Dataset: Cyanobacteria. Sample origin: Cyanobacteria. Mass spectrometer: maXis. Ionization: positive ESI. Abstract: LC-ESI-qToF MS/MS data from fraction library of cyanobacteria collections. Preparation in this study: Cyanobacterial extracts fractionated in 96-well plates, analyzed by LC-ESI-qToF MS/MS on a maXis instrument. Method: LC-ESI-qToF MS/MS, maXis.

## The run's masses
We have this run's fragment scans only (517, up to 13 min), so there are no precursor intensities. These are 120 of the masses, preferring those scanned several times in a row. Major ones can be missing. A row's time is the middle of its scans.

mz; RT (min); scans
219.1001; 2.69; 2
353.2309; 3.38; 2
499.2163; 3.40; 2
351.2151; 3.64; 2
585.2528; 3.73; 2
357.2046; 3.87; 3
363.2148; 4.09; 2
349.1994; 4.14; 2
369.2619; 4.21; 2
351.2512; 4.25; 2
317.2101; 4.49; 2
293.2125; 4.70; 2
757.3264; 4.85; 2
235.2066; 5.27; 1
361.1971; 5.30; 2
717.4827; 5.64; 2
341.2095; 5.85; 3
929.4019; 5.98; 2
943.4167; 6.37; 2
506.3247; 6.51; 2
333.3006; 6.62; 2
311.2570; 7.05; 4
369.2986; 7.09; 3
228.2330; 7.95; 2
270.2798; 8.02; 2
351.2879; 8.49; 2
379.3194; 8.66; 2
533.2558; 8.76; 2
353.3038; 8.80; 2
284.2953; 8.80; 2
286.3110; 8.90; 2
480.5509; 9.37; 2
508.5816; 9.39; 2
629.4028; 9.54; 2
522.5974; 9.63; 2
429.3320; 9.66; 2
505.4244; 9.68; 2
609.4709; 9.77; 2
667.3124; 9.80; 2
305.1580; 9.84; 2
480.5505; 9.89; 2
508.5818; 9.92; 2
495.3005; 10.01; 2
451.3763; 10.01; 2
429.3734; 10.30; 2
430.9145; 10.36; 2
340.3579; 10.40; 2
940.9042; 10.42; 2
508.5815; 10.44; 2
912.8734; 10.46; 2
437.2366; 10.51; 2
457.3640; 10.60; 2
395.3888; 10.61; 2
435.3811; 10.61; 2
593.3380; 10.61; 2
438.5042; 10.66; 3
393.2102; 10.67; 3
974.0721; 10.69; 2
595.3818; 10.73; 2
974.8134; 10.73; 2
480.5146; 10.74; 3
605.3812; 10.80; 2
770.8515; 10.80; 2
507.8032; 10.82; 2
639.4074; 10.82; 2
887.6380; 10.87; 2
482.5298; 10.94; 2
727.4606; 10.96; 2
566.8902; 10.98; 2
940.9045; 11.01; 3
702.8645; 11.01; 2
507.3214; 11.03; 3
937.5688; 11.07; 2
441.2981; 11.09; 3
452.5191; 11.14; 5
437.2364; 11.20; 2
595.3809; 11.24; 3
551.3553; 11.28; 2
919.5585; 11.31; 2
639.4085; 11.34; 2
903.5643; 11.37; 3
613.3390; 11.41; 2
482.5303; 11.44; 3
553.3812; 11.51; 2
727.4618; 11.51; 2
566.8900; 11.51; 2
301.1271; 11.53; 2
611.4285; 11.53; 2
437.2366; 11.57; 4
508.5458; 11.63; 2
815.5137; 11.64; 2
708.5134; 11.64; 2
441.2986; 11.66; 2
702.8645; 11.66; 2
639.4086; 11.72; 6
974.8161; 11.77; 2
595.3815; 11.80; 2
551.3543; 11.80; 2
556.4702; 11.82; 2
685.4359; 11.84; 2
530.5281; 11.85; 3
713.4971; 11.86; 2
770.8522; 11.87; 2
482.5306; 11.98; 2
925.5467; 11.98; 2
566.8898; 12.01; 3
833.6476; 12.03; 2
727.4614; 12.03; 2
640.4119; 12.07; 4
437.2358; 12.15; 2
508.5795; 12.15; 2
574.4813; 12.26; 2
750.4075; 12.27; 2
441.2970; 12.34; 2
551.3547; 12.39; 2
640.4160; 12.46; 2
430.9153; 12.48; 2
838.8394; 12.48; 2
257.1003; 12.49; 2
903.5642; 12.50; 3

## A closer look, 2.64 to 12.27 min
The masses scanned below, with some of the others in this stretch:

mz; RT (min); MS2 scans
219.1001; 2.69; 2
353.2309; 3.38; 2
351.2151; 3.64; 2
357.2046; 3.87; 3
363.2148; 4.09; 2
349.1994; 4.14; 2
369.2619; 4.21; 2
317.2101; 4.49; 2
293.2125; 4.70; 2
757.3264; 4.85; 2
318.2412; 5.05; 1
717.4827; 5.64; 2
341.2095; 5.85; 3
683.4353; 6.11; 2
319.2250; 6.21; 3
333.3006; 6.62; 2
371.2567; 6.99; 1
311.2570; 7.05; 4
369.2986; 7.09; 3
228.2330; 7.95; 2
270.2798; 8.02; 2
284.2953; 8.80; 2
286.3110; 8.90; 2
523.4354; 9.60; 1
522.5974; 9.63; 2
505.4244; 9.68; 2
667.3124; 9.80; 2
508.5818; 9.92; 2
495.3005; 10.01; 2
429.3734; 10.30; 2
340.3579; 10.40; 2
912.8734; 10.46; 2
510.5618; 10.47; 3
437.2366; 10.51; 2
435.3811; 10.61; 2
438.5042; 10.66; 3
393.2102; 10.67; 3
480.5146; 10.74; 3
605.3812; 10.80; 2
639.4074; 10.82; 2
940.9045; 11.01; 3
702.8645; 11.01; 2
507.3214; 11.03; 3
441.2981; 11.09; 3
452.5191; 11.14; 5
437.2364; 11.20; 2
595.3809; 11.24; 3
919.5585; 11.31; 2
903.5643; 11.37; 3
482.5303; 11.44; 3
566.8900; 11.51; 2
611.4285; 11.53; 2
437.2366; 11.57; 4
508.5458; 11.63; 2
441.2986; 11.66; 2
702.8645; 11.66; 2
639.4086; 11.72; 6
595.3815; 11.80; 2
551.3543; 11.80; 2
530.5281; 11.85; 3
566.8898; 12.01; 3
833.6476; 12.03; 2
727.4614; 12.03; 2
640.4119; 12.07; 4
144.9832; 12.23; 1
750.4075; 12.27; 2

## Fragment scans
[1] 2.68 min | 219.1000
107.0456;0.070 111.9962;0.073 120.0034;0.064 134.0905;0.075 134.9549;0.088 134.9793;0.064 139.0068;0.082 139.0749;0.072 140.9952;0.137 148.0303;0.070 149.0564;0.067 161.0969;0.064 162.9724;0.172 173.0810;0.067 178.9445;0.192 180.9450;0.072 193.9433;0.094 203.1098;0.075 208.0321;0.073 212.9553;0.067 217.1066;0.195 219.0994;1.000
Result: Composition C11H16NaO3+; not identified further. This ion alone may not settle the call.

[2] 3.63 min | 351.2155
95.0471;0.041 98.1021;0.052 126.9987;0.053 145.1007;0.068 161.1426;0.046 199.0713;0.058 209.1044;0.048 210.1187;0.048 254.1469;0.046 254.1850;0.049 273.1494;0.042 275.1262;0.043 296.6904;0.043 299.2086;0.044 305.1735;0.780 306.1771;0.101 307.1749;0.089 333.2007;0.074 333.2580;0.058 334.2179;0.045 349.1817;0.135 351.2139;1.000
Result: Tentative composition C20H31O5+.
Fragment ions: 145.1007 C11H13+; 273.1494 C17H21O3+; 305.1735 C18H25O4+ (C2H6O lost); 351.2139 C20H31O5+ (precursor)
Candidates for C20H30O5 [M+H]+, with the chance of each: 0.13 ethyl 2-[(2,4,6-trimethoxyphenyl)methylidene]octanoate, CCCCCCC(=Cc1c(OC)cc(OC)cc1OC)C(=O)OCC; 0.06 ethyl 2-(3,5-dimethoxy-2-octanoylphenyl)acetate, CCCCCCCC(=O)c1c(CC(=O)OCC)cc(OC)cc1OC; 0.81 none of these

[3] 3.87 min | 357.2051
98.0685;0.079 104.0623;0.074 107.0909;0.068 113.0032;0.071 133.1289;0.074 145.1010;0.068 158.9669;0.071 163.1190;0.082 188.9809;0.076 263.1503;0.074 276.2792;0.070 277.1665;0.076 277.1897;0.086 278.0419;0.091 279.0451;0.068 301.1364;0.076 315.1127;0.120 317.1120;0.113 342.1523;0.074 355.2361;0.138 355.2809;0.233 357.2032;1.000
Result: Tentative composition C20H30NaO4+. A better scan would help confirm this.

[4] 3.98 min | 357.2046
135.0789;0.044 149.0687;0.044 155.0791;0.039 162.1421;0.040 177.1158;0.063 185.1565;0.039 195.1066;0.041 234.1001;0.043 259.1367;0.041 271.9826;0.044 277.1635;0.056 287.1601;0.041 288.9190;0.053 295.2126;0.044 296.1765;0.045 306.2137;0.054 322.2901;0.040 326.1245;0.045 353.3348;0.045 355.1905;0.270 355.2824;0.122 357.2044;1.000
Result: Tentative composition C20H30NaO4+. This ion alone may not settle the call.

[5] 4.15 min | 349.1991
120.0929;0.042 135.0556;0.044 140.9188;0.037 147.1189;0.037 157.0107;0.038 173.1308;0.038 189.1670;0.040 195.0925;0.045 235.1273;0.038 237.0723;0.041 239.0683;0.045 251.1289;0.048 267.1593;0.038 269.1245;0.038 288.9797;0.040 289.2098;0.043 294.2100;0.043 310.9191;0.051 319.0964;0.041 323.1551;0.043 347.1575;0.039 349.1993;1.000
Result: Tentative composition C18H30NaO5+. This ion alone may not settle the call.

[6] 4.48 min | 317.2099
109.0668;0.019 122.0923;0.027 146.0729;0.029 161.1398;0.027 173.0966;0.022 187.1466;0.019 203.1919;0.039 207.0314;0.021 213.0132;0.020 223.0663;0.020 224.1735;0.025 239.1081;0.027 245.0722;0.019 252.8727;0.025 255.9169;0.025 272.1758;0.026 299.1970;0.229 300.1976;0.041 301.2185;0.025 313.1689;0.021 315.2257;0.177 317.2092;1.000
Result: Tentative composition C20H29O3+. A better scan would help confirm this.

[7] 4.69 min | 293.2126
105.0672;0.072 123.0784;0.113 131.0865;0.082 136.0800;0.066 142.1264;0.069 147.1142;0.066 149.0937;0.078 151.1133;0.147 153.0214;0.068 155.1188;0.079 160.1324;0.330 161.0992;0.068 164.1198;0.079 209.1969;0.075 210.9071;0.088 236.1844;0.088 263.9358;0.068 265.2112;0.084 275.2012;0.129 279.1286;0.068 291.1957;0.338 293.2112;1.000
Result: Tentative composition C18H29O3+.

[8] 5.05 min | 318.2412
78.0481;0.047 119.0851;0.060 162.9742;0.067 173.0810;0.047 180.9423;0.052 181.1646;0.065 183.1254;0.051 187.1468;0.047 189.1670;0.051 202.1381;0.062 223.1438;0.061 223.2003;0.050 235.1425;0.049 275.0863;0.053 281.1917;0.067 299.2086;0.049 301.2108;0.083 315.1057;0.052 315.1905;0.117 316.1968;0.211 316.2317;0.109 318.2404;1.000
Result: Tentative composition C20H32NO2+.

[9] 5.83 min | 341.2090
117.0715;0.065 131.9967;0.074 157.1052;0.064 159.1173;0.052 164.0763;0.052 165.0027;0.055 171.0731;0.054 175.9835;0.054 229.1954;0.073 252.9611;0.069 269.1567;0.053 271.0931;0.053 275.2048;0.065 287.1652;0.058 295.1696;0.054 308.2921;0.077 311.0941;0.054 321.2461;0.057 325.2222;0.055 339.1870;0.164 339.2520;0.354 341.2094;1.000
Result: Tentative composition C20H30NaO3+. This ion alone may not settle the call.

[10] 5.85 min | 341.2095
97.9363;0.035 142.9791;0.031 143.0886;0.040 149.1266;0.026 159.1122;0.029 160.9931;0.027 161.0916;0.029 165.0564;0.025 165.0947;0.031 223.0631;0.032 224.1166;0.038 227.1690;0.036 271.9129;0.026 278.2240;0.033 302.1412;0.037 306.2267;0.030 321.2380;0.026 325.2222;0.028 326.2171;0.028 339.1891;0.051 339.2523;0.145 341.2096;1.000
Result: Tentative composition C20H30NaO3+. This ion alone may not settle the call.

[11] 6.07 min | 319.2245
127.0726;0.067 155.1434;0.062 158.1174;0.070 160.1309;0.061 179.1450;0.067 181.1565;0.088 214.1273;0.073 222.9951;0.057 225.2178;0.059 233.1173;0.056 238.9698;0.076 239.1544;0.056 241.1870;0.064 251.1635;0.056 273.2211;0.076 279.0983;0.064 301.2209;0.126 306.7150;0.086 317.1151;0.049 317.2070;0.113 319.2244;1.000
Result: Tentative composition C20H31O3+. A better scan would help confirm this.

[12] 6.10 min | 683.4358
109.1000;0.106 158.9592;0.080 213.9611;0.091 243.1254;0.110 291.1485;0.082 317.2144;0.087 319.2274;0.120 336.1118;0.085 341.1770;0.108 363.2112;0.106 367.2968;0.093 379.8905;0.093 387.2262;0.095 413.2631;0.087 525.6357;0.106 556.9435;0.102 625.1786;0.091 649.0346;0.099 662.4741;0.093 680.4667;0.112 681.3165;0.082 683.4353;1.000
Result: Tentative composition C35H64NaO11+. This ion alone may not settle the call.

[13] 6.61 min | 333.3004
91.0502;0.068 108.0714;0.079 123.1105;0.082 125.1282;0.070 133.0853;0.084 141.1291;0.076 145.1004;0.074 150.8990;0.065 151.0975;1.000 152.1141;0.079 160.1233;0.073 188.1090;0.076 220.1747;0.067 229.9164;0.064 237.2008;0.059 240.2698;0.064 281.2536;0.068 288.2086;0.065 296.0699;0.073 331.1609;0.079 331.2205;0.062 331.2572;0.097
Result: Tentative composition C19H41O4+. This ion alone may not settle the call.
Fragment ions: 141.1291 C9H17O+; 151.0975 C6H15O4+

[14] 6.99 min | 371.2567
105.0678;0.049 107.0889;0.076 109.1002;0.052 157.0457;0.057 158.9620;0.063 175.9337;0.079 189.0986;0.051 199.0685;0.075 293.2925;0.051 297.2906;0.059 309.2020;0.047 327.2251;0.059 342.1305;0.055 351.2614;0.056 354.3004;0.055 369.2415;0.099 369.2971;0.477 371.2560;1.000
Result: Tentative composition C19H40KO4+. This ion alone may not settle the call.

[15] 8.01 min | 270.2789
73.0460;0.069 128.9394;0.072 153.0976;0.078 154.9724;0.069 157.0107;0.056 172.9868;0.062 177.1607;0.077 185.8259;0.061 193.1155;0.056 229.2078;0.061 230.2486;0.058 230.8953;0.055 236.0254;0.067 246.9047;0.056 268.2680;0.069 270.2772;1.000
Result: Tentative composition C17H36NO+. A better scan would help confirm this.

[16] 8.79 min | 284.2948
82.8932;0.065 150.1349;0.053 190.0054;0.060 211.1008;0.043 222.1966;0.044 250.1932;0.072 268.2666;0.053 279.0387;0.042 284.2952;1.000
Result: Tentative composition C18H38NO+.

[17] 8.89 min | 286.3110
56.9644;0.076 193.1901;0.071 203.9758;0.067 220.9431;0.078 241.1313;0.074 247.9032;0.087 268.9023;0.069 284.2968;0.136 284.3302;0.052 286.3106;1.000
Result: Composition C18H40NO+; not identified further. A better scan would help confirm this.

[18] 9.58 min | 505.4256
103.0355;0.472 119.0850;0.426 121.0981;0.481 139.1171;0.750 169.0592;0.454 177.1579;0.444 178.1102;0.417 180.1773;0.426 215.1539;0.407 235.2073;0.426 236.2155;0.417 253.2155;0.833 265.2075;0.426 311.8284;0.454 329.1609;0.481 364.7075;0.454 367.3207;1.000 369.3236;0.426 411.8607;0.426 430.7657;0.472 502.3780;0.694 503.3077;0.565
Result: Tentative composition C32H57O4+. Some main peaks are unassigned, so the spectrum may be mixed.

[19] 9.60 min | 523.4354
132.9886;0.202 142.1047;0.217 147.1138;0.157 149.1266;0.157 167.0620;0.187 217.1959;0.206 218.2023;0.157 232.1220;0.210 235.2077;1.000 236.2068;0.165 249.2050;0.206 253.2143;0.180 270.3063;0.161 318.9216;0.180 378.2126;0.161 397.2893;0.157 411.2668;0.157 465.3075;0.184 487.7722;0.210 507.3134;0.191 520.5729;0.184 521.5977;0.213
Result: Tentative composition C32H59O5+.

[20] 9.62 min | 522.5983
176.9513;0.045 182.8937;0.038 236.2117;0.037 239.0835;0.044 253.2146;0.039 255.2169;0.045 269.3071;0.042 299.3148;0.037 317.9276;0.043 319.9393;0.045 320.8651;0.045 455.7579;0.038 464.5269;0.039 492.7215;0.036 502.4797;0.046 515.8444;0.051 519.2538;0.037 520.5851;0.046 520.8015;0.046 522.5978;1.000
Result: Tentative composition C36H76N+. A better scan would help confirm this.

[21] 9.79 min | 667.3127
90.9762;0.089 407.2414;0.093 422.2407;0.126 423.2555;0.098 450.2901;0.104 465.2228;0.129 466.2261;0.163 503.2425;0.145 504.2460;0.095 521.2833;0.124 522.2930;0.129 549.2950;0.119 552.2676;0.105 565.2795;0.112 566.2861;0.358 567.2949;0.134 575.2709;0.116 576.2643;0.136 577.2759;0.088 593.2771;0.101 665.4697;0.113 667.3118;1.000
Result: Likely formula C38H42N4O7 ([M+H]+, ion C38H43N4O7+). A better scan would help confirm this.
Fragment ions: 466.2261 C27H32NO6+; 565.2795 C34H37N4O4+; 567.2949 C34H39N4O4+; 576.2643 C32H38N3O7+ (C6H5N lost); 593.2771 C35H37N4O5+ (C3H6O2 lost); 667.3118 C38H43N4O7+ (precursor)
Candidates for C38H42N4O7 [M+H]+, with the chance of each: 0.32 C=Cc1c(C)c2cc3nc(c4c5nc(cc6[nH]c(cc1[nH]2)c(C)c6CC)C(C)=C5C(=O)OC4(O)C(=O)OCC)C(CCC(=O)OCC)C3C; 0.04 COC(=O)CCC1=C(C)C2=NC1=CC1=NC(=Cc3[nH]c(c(=C(C)O)c3C)=CC3=NC(=C2)C(CCC(=O)OC)=C3C)C(C)=C1CCC(=O)OC; 0.03 CCOC(=O)CC(O)=c1c(C)c2[nH]c1=CC1=NC(=CC3=NC(=CC4=NC(=C2)C(C)=C4CCC(=O)OC)C(CCC(=O)OC)=C3C)C(C)=C1C; 0.61 none of these

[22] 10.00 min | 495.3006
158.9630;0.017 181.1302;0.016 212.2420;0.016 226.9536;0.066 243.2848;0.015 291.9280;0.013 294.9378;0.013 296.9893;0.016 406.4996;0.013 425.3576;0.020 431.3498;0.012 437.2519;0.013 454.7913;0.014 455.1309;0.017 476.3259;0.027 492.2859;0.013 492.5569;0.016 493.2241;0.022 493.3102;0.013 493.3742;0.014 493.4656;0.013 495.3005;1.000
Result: Composition C29H45NaO3P+; not identified further. This ion alone may not settle the call.

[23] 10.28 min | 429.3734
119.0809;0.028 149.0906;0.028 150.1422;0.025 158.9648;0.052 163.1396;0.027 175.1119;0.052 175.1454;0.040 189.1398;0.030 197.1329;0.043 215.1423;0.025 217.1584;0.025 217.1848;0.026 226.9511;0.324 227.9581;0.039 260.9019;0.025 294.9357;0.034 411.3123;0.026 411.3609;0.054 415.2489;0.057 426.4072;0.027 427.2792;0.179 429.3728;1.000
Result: Tentative composition C29H49O2+. A better scan would help confirm this.

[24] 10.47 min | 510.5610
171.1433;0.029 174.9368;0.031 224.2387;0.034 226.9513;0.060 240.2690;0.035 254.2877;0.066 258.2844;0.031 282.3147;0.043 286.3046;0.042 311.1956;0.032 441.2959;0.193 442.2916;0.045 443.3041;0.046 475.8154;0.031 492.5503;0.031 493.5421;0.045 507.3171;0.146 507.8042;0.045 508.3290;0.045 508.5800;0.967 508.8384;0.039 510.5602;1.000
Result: Tentative composition C34H72NO+. A better scan would help confirm this.

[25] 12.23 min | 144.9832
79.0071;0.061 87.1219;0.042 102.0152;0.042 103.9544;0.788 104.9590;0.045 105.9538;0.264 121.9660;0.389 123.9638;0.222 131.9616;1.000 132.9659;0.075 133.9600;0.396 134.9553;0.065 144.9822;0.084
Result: Likely inorganic or metal-containing ion.

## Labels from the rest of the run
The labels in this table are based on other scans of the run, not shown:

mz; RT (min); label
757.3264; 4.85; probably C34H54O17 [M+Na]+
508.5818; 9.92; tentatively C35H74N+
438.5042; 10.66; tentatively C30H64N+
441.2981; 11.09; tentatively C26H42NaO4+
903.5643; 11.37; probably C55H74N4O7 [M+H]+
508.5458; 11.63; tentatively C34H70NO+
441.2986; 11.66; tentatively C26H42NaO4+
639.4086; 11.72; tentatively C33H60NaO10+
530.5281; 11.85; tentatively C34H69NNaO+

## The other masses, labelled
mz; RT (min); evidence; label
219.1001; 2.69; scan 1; probably C11H16NaO3+
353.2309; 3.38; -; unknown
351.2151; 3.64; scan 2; tentatively C20H31O5+
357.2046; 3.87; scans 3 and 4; tentatively C20H30NaO4+
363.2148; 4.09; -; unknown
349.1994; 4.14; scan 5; tentatively C18H30NaO5+
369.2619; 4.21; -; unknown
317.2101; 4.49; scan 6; tentatively C20H29O3+
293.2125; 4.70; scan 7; tentatively C18H29O3+
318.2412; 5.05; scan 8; tentatively C20H32NO2+
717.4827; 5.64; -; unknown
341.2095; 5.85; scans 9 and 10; tentatively C20H30NaO3+
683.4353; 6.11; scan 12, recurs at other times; tentatively C35H64NaO11+ (perhaps background, or a peak's tail)
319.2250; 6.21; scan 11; tentatively C20H31O3+
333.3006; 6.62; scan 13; tentatively C19H41O4+
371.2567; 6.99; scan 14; tentatively C19H40KO4+
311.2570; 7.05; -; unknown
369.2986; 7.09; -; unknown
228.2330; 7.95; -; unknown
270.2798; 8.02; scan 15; tentatively C17H36NO+
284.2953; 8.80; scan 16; tentatively C18H38NO+
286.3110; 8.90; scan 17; probably C18H40NO+
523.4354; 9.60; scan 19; tentatively C32H59O5+
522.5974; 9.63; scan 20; tentatively C36H76N+
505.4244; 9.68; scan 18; tentatively C32H57O4+ (the spectrum may be mixed)
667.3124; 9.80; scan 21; probably C38H42N4O7 [M+H]+
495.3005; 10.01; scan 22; probably C29H45NaO3P+
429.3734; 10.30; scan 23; tentatively C29H49O2+
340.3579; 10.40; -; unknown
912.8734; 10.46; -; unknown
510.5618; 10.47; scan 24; tentatively C34H72NO+
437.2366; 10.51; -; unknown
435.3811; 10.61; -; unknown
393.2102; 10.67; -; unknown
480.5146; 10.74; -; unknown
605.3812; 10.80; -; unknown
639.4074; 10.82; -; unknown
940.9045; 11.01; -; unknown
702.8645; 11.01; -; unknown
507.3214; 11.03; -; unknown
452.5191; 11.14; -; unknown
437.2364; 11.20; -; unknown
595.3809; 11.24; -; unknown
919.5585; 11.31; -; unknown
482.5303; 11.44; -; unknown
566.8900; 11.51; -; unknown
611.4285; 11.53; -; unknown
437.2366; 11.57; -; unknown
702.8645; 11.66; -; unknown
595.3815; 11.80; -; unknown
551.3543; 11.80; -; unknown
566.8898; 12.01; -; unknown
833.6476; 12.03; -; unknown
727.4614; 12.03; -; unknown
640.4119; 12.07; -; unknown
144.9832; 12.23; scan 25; probably an inorganic or metal-containing ion
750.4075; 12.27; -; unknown